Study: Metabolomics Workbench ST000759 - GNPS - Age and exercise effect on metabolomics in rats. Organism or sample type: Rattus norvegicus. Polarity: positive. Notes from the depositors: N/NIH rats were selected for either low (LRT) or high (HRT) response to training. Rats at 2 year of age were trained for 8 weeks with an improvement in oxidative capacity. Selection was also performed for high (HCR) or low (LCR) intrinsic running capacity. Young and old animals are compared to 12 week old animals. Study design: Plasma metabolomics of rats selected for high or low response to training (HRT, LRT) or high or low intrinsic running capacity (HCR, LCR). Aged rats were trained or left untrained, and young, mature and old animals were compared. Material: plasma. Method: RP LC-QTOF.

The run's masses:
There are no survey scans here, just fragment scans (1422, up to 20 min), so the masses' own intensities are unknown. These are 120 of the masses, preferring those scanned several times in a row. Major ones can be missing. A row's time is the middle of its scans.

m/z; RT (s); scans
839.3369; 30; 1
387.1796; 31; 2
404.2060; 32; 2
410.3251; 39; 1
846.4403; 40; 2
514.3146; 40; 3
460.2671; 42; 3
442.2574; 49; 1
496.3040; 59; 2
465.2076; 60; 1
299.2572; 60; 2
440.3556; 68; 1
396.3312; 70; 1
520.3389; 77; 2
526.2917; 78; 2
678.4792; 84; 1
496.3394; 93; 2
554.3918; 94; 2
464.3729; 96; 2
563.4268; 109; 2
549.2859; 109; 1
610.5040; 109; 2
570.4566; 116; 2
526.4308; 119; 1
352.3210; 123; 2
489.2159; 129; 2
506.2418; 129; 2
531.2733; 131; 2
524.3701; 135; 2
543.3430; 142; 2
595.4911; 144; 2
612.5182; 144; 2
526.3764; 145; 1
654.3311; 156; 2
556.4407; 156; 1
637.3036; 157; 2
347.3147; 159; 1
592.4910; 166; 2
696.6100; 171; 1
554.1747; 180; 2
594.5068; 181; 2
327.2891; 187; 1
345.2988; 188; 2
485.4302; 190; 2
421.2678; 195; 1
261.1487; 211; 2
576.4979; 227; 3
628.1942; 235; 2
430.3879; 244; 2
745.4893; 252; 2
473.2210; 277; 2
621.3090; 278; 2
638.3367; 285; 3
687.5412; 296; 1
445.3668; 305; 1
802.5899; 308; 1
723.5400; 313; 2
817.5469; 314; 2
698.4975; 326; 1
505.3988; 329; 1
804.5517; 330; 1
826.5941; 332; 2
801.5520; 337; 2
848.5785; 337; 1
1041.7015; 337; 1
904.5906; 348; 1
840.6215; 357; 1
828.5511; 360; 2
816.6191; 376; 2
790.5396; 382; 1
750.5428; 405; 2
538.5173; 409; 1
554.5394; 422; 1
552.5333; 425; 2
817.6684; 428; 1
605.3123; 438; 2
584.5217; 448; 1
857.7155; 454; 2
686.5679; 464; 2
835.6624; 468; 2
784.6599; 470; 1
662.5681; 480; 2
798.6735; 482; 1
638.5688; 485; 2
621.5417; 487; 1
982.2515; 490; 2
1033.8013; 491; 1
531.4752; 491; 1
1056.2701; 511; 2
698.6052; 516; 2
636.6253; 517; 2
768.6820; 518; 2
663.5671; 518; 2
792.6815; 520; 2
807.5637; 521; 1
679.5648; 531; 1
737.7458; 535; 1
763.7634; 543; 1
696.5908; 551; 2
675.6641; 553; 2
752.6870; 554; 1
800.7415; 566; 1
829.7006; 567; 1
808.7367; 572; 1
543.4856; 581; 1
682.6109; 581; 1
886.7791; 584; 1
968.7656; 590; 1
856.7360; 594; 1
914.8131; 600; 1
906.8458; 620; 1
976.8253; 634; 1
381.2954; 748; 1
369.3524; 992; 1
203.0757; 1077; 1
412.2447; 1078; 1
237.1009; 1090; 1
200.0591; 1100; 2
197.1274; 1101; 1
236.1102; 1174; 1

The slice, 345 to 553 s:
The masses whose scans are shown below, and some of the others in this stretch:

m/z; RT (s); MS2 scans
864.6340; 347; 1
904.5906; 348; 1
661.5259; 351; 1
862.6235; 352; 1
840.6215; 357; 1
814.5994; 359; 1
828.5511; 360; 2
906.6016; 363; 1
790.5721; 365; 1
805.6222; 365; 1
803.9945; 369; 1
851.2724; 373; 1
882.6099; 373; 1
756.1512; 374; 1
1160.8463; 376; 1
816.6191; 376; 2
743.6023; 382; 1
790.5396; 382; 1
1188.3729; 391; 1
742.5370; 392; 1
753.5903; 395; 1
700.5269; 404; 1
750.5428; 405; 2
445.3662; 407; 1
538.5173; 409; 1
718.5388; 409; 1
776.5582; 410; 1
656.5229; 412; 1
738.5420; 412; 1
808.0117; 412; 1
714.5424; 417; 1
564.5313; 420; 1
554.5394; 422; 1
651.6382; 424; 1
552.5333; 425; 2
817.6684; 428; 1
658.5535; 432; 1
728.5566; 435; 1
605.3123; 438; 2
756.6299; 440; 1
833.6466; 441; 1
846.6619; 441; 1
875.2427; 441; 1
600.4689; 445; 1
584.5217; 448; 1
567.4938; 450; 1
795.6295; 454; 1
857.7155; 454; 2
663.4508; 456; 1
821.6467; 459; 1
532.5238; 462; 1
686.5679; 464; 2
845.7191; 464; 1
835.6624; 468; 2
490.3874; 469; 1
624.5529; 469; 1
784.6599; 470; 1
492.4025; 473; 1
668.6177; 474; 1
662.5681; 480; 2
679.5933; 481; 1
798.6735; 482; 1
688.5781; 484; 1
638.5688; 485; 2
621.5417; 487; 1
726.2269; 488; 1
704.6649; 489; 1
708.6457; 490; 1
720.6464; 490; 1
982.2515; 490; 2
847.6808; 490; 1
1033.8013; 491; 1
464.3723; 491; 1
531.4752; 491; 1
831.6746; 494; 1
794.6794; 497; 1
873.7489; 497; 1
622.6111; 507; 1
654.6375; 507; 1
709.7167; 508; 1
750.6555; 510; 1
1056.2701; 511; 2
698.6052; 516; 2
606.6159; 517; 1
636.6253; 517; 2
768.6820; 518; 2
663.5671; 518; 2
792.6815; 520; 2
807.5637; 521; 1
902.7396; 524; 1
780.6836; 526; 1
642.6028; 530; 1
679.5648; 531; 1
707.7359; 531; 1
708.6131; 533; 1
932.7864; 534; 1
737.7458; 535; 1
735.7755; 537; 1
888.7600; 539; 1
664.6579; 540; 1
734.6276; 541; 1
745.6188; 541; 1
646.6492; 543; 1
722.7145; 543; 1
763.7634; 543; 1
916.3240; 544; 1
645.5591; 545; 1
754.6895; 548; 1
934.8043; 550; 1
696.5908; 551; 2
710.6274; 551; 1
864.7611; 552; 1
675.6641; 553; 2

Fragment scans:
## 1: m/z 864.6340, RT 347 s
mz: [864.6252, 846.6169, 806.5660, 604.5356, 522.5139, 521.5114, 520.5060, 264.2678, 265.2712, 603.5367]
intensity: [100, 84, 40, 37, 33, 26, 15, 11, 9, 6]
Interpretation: Best ion formula, uncertain: C46H88NO13+. What was isolated is the M+2 isotope of that ion.

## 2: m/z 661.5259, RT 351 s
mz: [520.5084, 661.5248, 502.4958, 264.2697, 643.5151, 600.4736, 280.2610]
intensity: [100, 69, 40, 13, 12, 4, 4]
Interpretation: Likely the lipid PE-Cer 34:1;O2 (C36H73N2O6P, [M+H]+). (p = 0.73).
Annotated peaks:
- 264.2697 C18H34N+
- 520.5084 C34H66NO2+ (C2H8NO4P lost)
- 600.4736 C34H67NO5P+ (C2H7NO lost)
- 643.5151 C36H72N2O5P+ (H2O lost)
- 661.5248 C36H74N2O6P+ precursor

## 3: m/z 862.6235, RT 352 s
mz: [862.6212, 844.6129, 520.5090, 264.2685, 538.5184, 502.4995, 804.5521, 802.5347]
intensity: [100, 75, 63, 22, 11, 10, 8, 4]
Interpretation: A weak lead: Hex2Cer 34:1;O2, C46H87NO13, [M+H]+. (p = 0.67).
Annotated peaks:
- 264.2685 C18H34N+
- 502.4995 C34H64NO+
- 520.5090 C34H66NO2+
- 538.5184 C34H68NO3+
- 804.5521 C42H78NO13+ (C4H10 lost)
- 844.6129 C46H86NO12+ (H2O lost)
- 862.6212 C46H88NO13+ precursor

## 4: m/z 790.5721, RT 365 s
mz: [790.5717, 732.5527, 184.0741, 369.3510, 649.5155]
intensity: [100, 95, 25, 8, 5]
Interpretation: Best ion formula, uncertain: C46H81NO7P+. This scan alone may not settle the call.

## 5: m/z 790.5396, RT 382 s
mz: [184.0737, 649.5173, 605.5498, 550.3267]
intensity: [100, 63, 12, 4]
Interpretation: Best ion formula, uncertain: C45H77NO8P+. (p = 0.83).
Annotated peaks:
- 184.0737 C5H15NO4P+
- 605.5498 C39H73O4+ (C6H4NO4P lost)

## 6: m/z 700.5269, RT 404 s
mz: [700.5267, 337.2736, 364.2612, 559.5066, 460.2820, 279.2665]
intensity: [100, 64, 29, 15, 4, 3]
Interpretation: A weak lead: PE O-34:3, C39H74NO7P, [M+H]+. (p = 0.58).
Annotated peaks:
- 337.2736 C21H37O3+
- 364.2612 C18H39NO4P+
- 460.2820 C23H43NO6P+
- 559.5066 C37H67O3+ (C2H8NO4P lost)
- 700.5267 C39H75NO7P+ precursor

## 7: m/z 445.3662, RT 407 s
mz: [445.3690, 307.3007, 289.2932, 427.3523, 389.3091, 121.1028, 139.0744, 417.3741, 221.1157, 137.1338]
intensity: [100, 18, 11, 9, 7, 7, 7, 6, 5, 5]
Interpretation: Composition C29H49O3+; not identified further. This scan alone may not settle the call.

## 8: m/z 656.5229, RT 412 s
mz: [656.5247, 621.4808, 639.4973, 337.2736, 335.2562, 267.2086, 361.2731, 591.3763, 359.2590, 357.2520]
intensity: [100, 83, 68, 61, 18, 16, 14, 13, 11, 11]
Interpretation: Composition C41H70NO5+; not identified further. This scan alone may not settle the call. (p = 0.98).
Annotated peaks:
- 337.2736 C21H37O3+
- 359.2590 C23H35O3+
- 361.2731 C23H37O3+
- 639.4973 C41H67O5+ (NH3 lost)
- 656.5247 C41H70NO5+ precursor

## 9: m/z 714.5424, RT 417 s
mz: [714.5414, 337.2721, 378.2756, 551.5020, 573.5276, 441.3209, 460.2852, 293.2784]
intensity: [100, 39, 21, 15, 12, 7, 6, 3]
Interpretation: Composition C40H77NO7P+; not identified further. (p = 0.99). Class: Glycerophospholipids.
Annotated peaks:
- 378.2756 C19H41NO4P+
- 460.2852 C23H43NO6P+
- 551.5020 C35H67O4+ (C5H10NO3P lost)
- 573.5276 C38H69O3+ (C2H8NO4P lost)
- 714.5414 C40H77NO7P+ precursor

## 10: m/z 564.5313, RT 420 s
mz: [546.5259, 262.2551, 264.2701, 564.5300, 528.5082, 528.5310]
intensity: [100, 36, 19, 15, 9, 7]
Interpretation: A weak lead: Cer 36:2;O2, C36H69NO3, [M+H]+. (p = 0.58).
Annotated peaks:
- 262.2551 C18H32N+
- 264.2701 C18H34N+
- 546.5259 C36H68NO2+ (H2O lost)
- 564.5300 C36H70NO3+ precursor

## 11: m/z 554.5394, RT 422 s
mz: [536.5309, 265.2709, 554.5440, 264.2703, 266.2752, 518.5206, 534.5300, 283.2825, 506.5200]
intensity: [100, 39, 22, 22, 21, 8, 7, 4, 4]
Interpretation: Best ion formula, uncertain: C35H70NO3+. What was isolated is the M+2 isotope of that ion.

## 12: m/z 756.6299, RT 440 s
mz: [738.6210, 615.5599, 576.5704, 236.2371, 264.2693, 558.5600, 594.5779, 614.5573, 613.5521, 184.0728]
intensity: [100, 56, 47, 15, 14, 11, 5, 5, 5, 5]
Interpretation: Composition C44H86NO8+; not identified further. (p = 1.00). Class: Sphingolipids.
Annotated peaks:
- 236.2371 C16H30N+
- 264.2693 C18H34N+
- 558.5600 C38H72NO+ (C6H14O7 lost)
- 576.5704 C38H74NO2+ (C6H12O6 lost)
- 615.5599 C37H75O6+ (C7H11NO2 lost)

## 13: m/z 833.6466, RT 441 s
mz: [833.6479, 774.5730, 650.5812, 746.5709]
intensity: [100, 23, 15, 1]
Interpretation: Composition C47H91N2NaO6P+; not identified further.

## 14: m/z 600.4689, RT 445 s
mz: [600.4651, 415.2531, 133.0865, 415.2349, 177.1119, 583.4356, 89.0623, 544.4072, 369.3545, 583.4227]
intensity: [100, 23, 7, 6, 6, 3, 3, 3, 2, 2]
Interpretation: Mass differences fit C4H8 to 544.4072. Fragments with one fitting formula: 133.0865 C6H13O3+. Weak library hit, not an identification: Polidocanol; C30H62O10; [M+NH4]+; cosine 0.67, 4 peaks.

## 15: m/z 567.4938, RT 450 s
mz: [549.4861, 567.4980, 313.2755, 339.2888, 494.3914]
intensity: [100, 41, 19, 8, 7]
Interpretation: C35H67O5+; most likely C35H66O5 as [M+H]+. No structure assigned. (p = 0.92).
Annotated peaks:
- 313.2755 C19H37O3+
- 339.2888 C21H39O3+
- 549.4861 C35H65O4+ (H2O lost)
- 567.4980 C35H67O5+ precursor

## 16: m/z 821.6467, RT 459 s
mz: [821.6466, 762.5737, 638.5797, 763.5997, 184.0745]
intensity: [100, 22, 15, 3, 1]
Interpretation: Composition C46H91N2NaO6P+; not identified further.

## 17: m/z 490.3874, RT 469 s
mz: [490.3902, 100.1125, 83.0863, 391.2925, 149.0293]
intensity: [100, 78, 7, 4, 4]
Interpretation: C30H52NO4+; most likely C30H51NO4 as [M+H]+. No structure assigned. (p = 0.87).
Annotated peaks:
- 83.0863 C6H11+
- 100.1125 C6H14N+
- 490.3902 C30H52NO4+ precursor

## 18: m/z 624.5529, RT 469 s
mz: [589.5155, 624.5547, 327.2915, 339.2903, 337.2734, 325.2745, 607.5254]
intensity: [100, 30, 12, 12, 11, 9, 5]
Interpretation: Composition C38H74NO5+; not identified further. This scan alone may not settle the call.

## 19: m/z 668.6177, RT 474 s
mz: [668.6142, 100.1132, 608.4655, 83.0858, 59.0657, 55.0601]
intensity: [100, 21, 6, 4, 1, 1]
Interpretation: Fragments with one fitting formula: 100.1132 C6H14N+, 83.0858 C6H11+. Ranked ion formulas (unconfirmed): C41H82NO5+ 0.58.

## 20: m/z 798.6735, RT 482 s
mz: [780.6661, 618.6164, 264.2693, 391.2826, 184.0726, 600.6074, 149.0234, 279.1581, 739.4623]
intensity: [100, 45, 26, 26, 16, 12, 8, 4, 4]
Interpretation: Composition C47H92NO8+; not identified further. (p = 1.00).
Annotated peaks:
- 149.0234 C8H5O3+
- 264.2693 C18H34N+
- 279.1581 C16H23O4+
- 391.2826 C24H39O4+
- 600.6074 C41H78NO+ (C6H14O7 lost)
- 618.6164 C41H80NO2+ (C6H12O6 lost)

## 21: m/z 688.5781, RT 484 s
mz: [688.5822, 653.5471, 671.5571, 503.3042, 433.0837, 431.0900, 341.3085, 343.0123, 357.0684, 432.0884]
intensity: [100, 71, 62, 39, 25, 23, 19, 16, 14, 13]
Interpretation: Mass differences fit NH3 to 671.5571, H2O + NH3 to 653.5471.

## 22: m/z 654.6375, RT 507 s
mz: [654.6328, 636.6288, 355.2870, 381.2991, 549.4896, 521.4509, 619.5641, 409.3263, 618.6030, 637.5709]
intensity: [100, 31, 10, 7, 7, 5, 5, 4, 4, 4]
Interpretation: Mass differences fit H2O to 636.6288. Ranked ion formulas (unconfirmed): C41H84NO4+ 0.75. The first would be C41H83NO4 as [M+H]+.

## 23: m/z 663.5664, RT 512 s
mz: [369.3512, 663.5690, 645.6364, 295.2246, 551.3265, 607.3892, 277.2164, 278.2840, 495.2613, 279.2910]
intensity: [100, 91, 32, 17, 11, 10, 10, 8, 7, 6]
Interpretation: C45H75O3+; most likely C45H74O3 as [M+H]+. No structure assigned. (p = 0.97).
Annotated peaks:
- 277.2164 C18H29O2+
- 369.3512 C27H45+
- 663.5690 C45H75O3+ precursor

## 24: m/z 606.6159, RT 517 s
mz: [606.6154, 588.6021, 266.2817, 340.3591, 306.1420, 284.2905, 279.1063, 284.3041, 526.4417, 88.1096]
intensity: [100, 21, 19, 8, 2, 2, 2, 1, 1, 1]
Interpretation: Composition C40H80NO2+; not identified further. This ion alone may not settle the call.

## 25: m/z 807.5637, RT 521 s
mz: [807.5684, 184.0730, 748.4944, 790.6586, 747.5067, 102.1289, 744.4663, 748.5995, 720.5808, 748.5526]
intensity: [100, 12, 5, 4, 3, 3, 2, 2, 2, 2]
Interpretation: Best ion formula, uncertain: C45H80N2O8P+.
Annotated peaks:
- 102.1289 C6H16N+
- 184.0730 C5H15NO4P+
- 747.5067 C42H72N2O7P+ (C3H8O lost)
- 748.4944 C42H71NO8P+ (C3H9N lost)
- 748.5526 C43H77N2O6P+•
- 807.5684 C45H80N2O8P+ precursor

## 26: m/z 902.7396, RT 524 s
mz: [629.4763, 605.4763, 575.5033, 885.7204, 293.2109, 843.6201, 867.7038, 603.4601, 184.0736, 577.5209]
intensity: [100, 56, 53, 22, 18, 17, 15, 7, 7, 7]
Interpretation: Best ion formula, uncertain: C55H100NO8+.
Annotated peaks:
- 293.2109 C18H29O3+
- 575.5033 C37H67O4+
- 577.5209 C37H69O4+
- 603.4601 C37H63O6+
- 605.4763 C37H65O6+
- 629.4763 C39H65O6+
- 867.7038 C55H95O7+ (H2O + NH3 lost)
- 885.7204 C55H97O8+ (NH3 lost)

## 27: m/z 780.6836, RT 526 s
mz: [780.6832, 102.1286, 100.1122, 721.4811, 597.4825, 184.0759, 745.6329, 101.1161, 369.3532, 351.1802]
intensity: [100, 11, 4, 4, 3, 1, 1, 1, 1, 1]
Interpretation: Fragments with one fitting formula: 102.1286 C6H16N+, 100.1122 C6H14N+.

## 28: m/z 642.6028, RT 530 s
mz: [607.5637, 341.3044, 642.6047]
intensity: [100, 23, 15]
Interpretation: Level 3: DG 18:0_18:0 | C39H76O5 | [M+NH4]+.
Annotated peaks:
- 341.3044 C21H41O3+
- 607.5637 C39H75O4+ (H2O + NH3 lost)
- 642.6047 C39H80NO5+ precursor

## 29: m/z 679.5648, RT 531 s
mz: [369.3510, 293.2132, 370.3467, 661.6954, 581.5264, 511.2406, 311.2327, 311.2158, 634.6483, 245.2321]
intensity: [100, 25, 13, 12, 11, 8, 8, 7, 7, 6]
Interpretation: Best ion formula, uncertain: C45H75O4+. (p = 0.73). Class: Steroids and steroid derivatives.
Annotated peaks:
- 293.2132 C18H29O3+
- 369.3510 C27H45+

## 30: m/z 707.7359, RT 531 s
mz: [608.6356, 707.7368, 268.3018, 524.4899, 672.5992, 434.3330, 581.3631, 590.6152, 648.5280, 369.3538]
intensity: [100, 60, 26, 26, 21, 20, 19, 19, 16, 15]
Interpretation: Ranked ion formulas (unconfirmed): C46H95N2O2+ 0.37.

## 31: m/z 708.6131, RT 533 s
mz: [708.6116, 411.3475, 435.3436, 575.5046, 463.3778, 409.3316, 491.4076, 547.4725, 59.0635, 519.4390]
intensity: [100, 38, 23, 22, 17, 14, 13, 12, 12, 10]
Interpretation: Lipid: TG 40:2 (C43H78O6, [M+NH4]+).
Annotated peaks:
- 409.3316 C25H45O4+
- 411.3475 C25H47O4+
- 463.3778 C29H51O4+
- 491.4076 C31H55O4+
- 519.4390 C33H59O4+ (C10H23NO2 lost)
- 547.4725 C35H63O4+ (C8H19NO2 lost)
- 575.5046 C37H67O4+ (C6H15NO2 lost)
- 708.6116 C43H82NO6+ precursor

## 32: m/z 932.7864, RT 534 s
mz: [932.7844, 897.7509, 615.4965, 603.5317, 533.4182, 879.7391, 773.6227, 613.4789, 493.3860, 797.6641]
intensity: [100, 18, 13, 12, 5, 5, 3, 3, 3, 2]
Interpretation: Tentative: TG 54:4;O2 (C57H102O8, [M+NH4]+).
Annotated peaks:
- 493.3860 C37H49+
- 773.6227 C47H83NO7+•
- 897.7509 C57H101O7+ (H2O + NH3 lost)
- 932.7844 C57H106NO8+ precursor

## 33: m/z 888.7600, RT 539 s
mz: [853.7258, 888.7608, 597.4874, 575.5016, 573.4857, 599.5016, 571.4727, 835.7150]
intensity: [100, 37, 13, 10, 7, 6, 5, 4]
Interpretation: C55H102NO7+; most likely C55H98O7 as [M+NH4]+. No structure assigned. (p = 0.99).
Annotated peaks:
- 571.4727 C37H63O4+
- 573.4857 C37H65O4+
- 575.5016 C37H67O4+
- 599.5016 C39H67O4+
- 835.7150 C55H95O5+ (2 H2O + NH3 lost)
- 853.7258 C55H97O6+ (H2O + NH3 lost)
- 888.7608 C55H102NO7+ precursor

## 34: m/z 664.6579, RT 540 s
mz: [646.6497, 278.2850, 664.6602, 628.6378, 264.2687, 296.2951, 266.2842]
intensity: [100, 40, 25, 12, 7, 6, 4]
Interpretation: Composition C43H86NO3+; not identified further. (p = 1.00).
Annotated peaks:
- 264.2687 C18H34N+
- 266.2842 C18H36N+
- 278.2850 C19H36N+
- 296.2951 C19H38NO+
- 628.6378 C43H82NO+ (2 H2O lost)
- 646.6497 C43H84NO2+ (H2O lost)
- 664.6602 C43H86NO3+ precursor

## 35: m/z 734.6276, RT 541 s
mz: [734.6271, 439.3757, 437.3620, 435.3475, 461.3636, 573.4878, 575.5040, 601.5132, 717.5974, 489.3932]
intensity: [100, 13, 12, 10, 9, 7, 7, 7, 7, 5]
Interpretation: Lipid: TG 42:3 (C45H80O6, [M+NH4]+).
Annotated peaks:
- 435.3475 C27H47O4+
- 437.3620 C27H49O4+
- 461.3636 C29H49O4+
- 489.3932 C31H53O4+
- 573.4878 C37H65O4+ (C8H19NO2 lost)
- 575.5040 C37H67O4+ (C8H17NO2 lost)
- 734.6271 C45H84NO6+ precursor

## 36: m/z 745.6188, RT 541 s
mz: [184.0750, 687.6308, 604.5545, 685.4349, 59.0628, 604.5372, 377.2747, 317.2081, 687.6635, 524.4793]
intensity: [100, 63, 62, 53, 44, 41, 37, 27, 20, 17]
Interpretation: Lipid: SM 37:1;O2 (C42H85N2O6P, [M+H]+).
Annotated peaks:
- 184.0750 C12H10NO+

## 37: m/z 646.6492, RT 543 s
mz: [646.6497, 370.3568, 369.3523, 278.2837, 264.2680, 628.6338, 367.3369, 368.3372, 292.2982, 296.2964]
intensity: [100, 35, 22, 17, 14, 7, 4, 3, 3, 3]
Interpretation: Best ion formula, uncertain: C43H84NO2+.

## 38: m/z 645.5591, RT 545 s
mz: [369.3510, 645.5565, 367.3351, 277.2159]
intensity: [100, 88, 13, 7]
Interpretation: Ranked ion formulas (unconfirmed): C45H73O2+ 0.79. Assuming C45H73O2+: peaks explained: 369.3510 C27H45+, 367.3351 C27H43+, 277.2159 C18H29O2+.

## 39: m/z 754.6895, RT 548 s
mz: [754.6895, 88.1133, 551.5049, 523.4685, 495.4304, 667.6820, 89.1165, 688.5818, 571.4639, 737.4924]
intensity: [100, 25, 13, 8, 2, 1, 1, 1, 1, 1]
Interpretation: Composition C46H92NO6+; not identified further. (p = 0.98). Class: Glycerolipids.
Annotated peaks:
- 551.5049 C35H67O4+
- 754.6895 C46H92NO6+ precursor

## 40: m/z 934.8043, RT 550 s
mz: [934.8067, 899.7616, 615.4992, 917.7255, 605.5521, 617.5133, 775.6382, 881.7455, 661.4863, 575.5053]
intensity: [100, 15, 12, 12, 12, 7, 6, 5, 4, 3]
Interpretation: Best ion formula, uncertain: C57H108NO8+.

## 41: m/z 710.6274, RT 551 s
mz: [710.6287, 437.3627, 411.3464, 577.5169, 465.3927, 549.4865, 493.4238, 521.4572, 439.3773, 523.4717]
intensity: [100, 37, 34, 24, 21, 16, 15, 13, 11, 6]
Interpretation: triacylglycerol; TG 40:1; C43H80O6; [M+NH4]+. Sum composition; the individual chains are not resolved.
Annotated peaks:
- 411.3464 C25H47O4+
- 437.3627 C27H49O4+
- 439.3773 C27H51O4+
- 465.3927 C29H53O4+
- 493.4238 C31H57O4+
- 521.4572 C33H61O4+ (C10H23NO2 lost)
- 523.4717 C33H63O4+ (C10H21NO2 lost)
- 549.4865 C35H65O4+ (C8H19NO2 lost)
- 577.5169 C37H69O4+ (C6H15NO2 lost)
- 710.6287 C43H84NO6+ precursor

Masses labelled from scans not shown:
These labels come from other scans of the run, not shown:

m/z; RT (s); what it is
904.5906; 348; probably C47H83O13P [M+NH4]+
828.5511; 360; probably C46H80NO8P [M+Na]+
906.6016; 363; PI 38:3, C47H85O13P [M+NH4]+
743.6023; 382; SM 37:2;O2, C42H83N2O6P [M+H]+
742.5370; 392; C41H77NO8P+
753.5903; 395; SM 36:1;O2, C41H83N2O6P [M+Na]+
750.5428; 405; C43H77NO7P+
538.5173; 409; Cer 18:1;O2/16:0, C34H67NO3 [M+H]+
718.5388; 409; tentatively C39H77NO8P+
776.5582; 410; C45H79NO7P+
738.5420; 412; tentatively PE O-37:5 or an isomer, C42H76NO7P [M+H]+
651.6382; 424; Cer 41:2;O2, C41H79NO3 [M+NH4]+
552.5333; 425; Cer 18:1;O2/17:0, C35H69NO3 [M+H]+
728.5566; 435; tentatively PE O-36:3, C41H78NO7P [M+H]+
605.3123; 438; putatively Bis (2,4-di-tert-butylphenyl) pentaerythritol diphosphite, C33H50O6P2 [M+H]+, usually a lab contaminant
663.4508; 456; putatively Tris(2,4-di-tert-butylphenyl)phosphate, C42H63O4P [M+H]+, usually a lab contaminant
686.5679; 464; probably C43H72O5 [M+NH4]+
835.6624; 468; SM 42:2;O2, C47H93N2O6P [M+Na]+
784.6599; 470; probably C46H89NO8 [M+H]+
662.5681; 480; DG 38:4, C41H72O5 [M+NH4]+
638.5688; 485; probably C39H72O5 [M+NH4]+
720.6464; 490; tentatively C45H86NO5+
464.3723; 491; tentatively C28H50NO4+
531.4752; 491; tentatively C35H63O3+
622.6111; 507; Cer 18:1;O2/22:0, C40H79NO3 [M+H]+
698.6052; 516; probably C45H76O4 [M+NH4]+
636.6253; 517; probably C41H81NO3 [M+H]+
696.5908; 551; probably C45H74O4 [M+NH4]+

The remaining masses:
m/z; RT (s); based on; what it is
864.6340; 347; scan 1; perhaps an isotope peak of C46H88NO13+
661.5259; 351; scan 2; likely PE-Cer 34:1;O2, C36H73N2O6P [M+H]+
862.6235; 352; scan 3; tentatively Hex2Cer 34:1;O2, C46H87NO13 [M+H]+
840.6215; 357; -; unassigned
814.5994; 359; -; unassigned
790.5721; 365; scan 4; tentatively C46H81NO7P+
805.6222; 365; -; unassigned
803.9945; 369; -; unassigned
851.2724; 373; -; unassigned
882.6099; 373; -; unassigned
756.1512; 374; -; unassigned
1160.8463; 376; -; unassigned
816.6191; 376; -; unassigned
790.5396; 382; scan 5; tentatively C45H77NO8P+
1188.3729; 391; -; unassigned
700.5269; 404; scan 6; tentatively PE O-34:3, C39H74NO7P [M+H]+
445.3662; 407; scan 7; probably C29H49O3+
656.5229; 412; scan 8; probably C41H70NO5+
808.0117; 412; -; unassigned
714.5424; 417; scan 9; C40H77NO7P+
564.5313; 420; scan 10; tentatively Cer 36:2;O2, C36H69NO3 [M+H]+
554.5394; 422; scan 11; perhaps an isotope peak of C35H70NO3+
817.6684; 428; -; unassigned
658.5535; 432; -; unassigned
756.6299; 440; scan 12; C44H86NO8+
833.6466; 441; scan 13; probably C47H91N2NaO6P+
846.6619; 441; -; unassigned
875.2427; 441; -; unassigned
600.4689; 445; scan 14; unassigned
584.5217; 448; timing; probably [M+NH4]+ of the molecule that gives 567.4938 (C35H66O5)
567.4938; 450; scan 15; probably C35H66O5 [M+H]+
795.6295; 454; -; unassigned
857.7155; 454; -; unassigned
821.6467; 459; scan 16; probably C46H91N2NaO6P+
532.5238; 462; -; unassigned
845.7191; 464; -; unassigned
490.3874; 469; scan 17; probably C30H51NO4 [M+H]+
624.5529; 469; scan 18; probably C38H74NO5+
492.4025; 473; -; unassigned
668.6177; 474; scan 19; unassigned
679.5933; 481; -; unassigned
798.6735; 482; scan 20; C47H92NO8+
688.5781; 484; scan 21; unassigned
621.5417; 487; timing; probably [M+H]+ of the molecule that gives 638.5688 (C39H72O5)
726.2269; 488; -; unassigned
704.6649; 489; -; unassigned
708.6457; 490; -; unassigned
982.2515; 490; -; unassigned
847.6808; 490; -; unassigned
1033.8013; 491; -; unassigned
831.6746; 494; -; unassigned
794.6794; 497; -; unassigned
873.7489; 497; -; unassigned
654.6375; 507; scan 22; unassigned
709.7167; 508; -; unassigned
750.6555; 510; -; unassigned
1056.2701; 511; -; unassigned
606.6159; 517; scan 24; probably C40H80NO2+
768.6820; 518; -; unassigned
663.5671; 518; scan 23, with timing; probably [M+H-H2O]+ of the molecule that gives 698.6052 (C45H76O4)
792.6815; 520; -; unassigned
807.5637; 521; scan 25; tentatively C45H80N2O8P+
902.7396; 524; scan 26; tentatively C55H100NO8+
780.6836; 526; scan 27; unassigned
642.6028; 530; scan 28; DG 18:0_18:0, C39H76O5 [M+NH4]+
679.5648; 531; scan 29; tentatively C45H75O4+
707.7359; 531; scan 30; unassigned
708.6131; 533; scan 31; TG 40:2, C43H78O6 [M+NH4]+
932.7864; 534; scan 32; tentatively TG 54:4;O2 or an isomer, C57H102O8 [M+NH4]+
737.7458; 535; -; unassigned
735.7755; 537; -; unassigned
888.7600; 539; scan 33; probably C55H98O7 [M+NH4]+
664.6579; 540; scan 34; C43H86NO3+
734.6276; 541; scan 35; TG 42:3, C45H80O6 [M+NH4]+
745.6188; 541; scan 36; SM 37:1;O2, C42H85N2O6P [M+H]+
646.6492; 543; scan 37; tentatively C43H84NO2+
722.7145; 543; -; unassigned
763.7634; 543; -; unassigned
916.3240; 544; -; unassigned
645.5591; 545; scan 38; unassigned
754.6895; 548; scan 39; C46H92NO6+
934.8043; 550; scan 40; tentatively C57H108NO8+
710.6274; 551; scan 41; TG 40:1, C43H80O6 [M+NH4]+
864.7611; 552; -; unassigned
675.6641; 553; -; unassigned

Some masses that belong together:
- At 450 s, 2 masses probably come from one molecule, C35H66O5: 567.4938 [M+H]+ and 584.5217 [M+NH4]+.
- At 485 s, 2 masses probably come from one molecule, C39H72O5: 638.5688 [M+NH4]+ and 621.5417 [M+H]+.
- At 516 s, 2 masses probably come from one molecule, C45H76O4: 698.6052 [M+NH4]+ and 663.5671 [M+H-H2O]+.